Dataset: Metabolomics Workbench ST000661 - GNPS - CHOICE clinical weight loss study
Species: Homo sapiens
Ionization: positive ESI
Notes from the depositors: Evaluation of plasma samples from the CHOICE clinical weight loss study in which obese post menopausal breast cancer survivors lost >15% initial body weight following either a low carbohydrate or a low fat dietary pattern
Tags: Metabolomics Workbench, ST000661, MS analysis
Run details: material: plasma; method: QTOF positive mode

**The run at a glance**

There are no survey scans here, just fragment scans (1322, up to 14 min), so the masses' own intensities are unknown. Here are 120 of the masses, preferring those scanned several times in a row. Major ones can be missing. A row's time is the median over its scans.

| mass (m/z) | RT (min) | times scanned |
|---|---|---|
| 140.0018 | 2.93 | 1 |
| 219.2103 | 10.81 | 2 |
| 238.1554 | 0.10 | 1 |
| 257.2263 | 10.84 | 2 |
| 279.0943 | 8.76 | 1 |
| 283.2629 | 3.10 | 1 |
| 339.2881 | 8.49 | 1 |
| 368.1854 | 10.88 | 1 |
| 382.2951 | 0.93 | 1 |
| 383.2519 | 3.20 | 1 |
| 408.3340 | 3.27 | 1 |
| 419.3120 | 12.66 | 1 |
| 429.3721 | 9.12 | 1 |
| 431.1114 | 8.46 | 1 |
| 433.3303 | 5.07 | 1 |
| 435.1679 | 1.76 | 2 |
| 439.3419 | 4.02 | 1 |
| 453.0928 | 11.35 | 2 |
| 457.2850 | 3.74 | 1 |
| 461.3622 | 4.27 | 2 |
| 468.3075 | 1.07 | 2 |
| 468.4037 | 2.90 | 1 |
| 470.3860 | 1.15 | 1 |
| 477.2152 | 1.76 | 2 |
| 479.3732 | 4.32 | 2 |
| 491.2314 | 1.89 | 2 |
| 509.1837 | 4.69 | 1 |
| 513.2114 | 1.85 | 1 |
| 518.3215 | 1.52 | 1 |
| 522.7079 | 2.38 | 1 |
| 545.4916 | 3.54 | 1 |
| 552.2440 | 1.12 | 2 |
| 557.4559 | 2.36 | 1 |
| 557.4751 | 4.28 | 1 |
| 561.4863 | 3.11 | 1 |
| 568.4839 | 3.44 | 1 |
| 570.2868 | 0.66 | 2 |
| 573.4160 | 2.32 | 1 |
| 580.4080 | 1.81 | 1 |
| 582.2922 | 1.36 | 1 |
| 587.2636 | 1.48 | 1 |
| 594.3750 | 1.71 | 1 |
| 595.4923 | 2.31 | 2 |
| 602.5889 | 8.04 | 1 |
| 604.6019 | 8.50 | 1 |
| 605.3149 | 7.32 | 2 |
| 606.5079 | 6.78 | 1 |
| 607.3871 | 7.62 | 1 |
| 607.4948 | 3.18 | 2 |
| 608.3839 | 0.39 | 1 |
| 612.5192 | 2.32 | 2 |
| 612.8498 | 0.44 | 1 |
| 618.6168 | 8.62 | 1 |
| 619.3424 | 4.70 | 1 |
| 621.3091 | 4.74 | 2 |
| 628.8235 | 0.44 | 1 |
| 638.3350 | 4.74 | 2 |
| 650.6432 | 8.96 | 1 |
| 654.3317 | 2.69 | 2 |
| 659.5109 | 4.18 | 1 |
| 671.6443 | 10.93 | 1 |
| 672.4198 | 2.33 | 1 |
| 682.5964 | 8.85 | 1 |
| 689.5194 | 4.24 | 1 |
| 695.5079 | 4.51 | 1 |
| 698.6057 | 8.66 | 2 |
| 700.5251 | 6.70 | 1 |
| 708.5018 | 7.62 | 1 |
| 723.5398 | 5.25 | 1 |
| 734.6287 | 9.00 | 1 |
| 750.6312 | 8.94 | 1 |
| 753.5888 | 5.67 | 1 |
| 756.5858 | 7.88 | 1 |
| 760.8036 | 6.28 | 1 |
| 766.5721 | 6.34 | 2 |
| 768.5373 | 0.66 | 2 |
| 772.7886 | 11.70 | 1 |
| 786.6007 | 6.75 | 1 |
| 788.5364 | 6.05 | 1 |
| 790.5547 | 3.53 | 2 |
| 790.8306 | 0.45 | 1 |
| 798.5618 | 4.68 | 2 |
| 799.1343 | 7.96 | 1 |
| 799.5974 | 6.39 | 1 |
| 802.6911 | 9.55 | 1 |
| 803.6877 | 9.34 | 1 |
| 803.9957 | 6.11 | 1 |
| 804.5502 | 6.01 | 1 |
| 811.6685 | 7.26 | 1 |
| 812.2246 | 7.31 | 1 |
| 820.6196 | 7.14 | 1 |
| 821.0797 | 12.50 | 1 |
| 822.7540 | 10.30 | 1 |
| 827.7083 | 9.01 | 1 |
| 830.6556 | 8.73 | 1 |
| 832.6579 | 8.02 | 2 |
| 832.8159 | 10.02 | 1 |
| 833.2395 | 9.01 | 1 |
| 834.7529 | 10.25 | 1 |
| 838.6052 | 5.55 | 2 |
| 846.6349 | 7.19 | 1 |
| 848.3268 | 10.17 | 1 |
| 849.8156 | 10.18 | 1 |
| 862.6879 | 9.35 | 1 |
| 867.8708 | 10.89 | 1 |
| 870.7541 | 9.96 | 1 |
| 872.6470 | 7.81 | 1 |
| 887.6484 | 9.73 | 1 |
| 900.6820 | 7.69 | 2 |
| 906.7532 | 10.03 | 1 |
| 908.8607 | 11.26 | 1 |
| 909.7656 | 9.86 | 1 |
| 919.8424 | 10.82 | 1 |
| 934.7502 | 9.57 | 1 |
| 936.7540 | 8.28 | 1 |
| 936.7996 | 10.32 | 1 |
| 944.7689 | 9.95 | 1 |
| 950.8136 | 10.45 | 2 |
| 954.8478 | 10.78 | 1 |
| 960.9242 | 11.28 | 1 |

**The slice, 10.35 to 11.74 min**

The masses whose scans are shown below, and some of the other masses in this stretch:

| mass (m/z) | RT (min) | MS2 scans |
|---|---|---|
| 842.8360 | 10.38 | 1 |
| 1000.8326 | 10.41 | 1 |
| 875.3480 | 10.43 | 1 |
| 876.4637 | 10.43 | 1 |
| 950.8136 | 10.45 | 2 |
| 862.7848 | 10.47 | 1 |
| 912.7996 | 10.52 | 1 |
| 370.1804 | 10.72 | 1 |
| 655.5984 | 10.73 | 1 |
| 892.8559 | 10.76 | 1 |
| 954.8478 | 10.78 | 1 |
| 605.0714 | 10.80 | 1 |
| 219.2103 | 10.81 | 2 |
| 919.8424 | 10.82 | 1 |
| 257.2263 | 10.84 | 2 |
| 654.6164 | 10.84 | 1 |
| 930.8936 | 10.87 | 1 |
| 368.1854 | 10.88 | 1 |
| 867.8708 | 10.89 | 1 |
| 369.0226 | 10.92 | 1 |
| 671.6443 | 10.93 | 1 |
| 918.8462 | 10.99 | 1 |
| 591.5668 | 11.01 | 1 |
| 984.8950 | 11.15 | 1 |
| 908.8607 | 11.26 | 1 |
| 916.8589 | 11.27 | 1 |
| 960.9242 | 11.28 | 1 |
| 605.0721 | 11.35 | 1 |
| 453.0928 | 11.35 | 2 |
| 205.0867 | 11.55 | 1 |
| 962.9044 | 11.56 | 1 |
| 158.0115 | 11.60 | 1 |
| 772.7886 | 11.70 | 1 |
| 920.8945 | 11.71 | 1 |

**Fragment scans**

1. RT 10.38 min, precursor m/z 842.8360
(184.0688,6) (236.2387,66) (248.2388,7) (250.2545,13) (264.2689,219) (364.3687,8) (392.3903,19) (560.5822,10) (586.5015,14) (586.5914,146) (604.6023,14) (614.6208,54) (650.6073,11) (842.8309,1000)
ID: Tentatively the lipid Cer 56:3;O2 (C56H107NO3, [M+H]+).
Peaks:
- 842.8309: C56H108NO3+ (precursor)
- 604.6023: C40H78NO2+
- 586.5914: C40H76NO+
- 392.3903: C26H50NO+
- 264.2689: C18H34N+
- 250.2545: C17H32N+
- 236.2387: C16H30N+

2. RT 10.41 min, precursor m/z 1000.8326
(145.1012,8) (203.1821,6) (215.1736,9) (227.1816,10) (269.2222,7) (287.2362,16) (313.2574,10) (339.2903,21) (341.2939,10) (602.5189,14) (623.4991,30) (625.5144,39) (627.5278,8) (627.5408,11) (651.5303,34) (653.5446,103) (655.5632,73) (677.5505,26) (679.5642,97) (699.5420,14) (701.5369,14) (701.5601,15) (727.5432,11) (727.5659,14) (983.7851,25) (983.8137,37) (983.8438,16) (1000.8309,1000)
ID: Level 3: TG 62:10 | C65H106O6 | [M+NH4]+.
Peaks:
- 1000.8309: C65H110NO6+ (precursor)
- 983.8137: C65H107O6+ (NH3 lost)
- 727.5659: C49H75O4+
- 701.5601: C43H75NO6+•
- 701.5369: C46H71NO4+•
- 699.5420: C43H73NO6+•
- 679.5642: C45H75O4+
- 677.5505: C45H73O4+
- 627.5408: C44H69NO+•
- 602.5189: C38H68NO4+
- 339.2903: C21H39O3+
- 287.2362: C20H31O+
- 145.1012: C11H13+

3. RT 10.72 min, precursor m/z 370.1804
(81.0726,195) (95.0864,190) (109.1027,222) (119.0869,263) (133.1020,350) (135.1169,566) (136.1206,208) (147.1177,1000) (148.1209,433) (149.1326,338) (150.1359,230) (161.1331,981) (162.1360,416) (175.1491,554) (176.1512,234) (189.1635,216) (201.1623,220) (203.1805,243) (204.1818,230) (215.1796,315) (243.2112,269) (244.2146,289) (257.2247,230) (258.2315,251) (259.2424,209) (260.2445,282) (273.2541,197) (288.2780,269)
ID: Small ions: 161.1331 C12H17+, 149.1326 C11H17+, 147.1177 C11H15+, 135.1169 C10H15+, 133.1020 C10H13+, 95.0864 C7H11+.

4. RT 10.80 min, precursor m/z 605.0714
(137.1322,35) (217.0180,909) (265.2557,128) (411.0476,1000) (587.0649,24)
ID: Tentative formulas, best first: C17H27NaO20P+, score 0.18.

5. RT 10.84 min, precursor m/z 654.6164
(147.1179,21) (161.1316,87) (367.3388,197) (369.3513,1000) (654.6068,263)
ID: [M+NH4]+ of CE 17:1, C44H76O2.
Peaks:
- 369.3513: C27H45+
- 367.3388: C27H43+

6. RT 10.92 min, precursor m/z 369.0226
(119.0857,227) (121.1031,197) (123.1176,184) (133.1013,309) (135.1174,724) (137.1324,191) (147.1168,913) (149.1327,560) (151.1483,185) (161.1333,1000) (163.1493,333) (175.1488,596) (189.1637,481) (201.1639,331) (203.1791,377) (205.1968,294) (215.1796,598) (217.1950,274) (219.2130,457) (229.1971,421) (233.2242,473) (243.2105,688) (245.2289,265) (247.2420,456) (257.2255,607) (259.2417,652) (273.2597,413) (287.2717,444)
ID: Small ions: 163.1493 C12H19+, 161.1333 C12H17+, 151.1483 C11H19+, 149.1327 C11H17+, 147.1168 C11H15+, 137.1324 C10H17+, 135.1174 C10H15+, 133.1013 C10H13+, 123.1176 C9H15+, 119.0857 C9H11+.

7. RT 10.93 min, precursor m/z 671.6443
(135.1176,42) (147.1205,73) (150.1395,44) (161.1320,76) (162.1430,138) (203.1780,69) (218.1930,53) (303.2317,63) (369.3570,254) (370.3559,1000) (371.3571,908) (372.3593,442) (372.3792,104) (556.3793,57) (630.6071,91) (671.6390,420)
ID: Best ion formula, uncertain: C44H83N2O2+. This ion alone may not settle the call.
Peaks:
- 671.6390: C44H83N2O2+ (precursor)
- 371.3571: C26H45N+•
- 303.2317: C20H31O2+
- 161.1320: C12H17+
- 135.1176: C10H15+

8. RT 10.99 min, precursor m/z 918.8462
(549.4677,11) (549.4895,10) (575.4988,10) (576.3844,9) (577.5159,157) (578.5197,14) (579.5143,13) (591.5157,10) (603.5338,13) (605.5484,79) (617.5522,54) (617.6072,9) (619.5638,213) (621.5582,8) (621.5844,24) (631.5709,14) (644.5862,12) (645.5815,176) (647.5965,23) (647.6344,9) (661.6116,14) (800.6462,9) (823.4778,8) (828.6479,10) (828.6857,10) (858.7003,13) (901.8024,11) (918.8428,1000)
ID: triacylglycerol; TG 55:2; C58H108O6; [M+NH4]+.
Peaks:
- 918.8428: C58H112NO6+ (precursor)
- 661.6116: C43H81O4+
- 647.6344: C43H83O3+
- 647.5965: C42H79O4+
- 645.5815: C42H77O4+
- 644.5862: C38H78NO6+
- 631.5709: C41H75O4+
- 621.5844: C40H77O4+
- 617.5522: C40H73O4+
- 603.5338: C39H71O4+
- 549.4895: C35H65O4+

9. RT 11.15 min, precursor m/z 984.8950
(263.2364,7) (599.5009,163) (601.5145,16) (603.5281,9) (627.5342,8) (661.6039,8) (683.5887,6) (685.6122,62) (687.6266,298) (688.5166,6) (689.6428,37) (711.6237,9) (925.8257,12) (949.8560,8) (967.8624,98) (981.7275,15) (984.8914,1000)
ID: Composition C63H118NO6+; not identified further. Likely class: Glycerolipids.
Peaks:
- 984.8914: C63H118NO6+ (precursor)
- 689.6428: C45H85O4+
- 687.6266: C45H83O4+
- 685.6122: C45H81O4+

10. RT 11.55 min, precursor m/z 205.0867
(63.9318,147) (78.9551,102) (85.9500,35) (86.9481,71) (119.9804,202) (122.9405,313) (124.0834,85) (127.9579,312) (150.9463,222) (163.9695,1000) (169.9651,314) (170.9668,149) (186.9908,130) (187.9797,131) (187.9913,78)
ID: Reads as inorganic or metal-containing ion.

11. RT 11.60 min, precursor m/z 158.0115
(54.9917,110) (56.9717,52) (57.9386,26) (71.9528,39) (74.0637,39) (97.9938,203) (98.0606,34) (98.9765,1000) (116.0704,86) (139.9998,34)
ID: Reads as inorganic or metal-containing ion.

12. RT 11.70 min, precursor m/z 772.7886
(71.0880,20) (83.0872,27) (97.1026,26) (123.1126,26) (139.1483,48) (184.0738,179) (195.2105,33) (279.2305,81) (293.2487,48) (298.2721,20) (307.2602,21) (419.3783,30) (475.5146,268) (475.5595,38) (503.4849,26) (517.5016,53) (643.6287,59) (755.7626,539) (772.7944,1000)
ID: Losses from the precursor: NH3 to 755.7626. Small ions: 139.1483 C10H19+.

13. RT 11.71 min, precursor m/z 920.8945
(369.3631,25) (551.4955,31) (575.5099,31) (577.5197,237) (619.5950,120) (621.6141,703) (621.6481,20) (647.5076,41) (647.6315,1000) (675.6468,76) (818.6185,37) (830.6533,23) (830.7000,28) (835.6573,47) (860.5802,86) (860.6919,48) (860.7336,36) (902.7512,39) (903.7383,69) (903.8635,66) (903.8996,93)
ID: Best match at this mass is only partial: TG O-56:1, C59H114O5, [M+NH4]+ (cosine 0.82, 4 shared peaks).

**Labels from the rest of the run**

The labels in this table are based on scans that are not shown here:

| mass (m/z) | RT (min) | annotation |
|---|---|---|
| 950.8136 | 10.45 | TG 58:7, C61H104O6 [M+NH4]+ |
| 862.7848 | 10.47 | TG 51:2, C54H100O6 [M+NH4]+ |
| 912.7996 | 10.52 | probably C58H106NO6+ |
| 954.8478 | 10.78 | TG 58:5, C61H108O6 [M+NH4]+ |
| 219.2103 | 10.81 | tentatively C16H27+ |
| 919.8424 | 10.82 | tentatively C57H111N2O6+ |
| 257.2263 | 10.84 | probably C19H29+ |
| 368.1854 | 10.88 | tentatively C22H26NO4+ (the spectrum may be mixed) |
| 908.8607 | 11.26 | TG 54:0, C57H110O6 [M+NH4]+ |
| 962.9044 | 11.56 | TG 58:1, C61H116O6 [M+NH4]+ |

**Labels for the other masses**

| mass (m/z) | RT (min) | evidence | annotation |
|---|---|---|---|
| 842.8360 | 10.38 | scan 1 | tentatively Cer 56:3;O2, C56H107NO3 [M+H]+ |
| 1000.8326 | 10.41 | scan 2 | TG 62:10, C65H106O6 [M+NH4]+ |
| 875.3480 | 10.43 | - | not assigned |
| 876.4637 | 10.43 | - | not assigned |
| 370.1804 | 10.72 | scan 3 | not assigned |
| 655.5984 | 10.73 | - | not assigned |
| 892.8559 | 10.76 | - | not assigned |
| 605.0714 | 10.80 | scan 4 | not assigned |
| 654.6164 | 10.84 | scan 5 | CE 17:1, C44H76O2 [M+NH4]+ |
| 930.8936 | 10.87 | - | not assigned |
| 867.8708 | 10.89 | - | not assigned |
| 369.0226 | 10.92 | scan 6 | not assigned |
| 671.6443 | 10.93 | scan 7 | tentatively C44H83N2O2+ |
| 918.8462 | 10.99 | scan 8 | TG 55:2, C58H108O6 [M+NH4]+ |
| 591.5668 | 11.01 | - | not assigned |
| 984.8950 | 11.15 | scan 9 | C63H118NO6+ |
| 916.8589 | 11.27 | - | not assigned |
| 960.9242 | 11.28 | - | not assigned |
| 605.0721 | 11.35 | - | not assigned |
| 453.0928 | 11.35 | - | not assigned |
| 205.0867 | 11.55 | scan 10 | probably an inorganic or metal-containing ion |
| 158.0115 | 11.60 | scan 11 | probably an inorganic or metal-containing ion |
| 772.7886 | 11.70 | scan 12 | not assigned |
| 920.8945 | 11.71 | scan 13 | not assigned |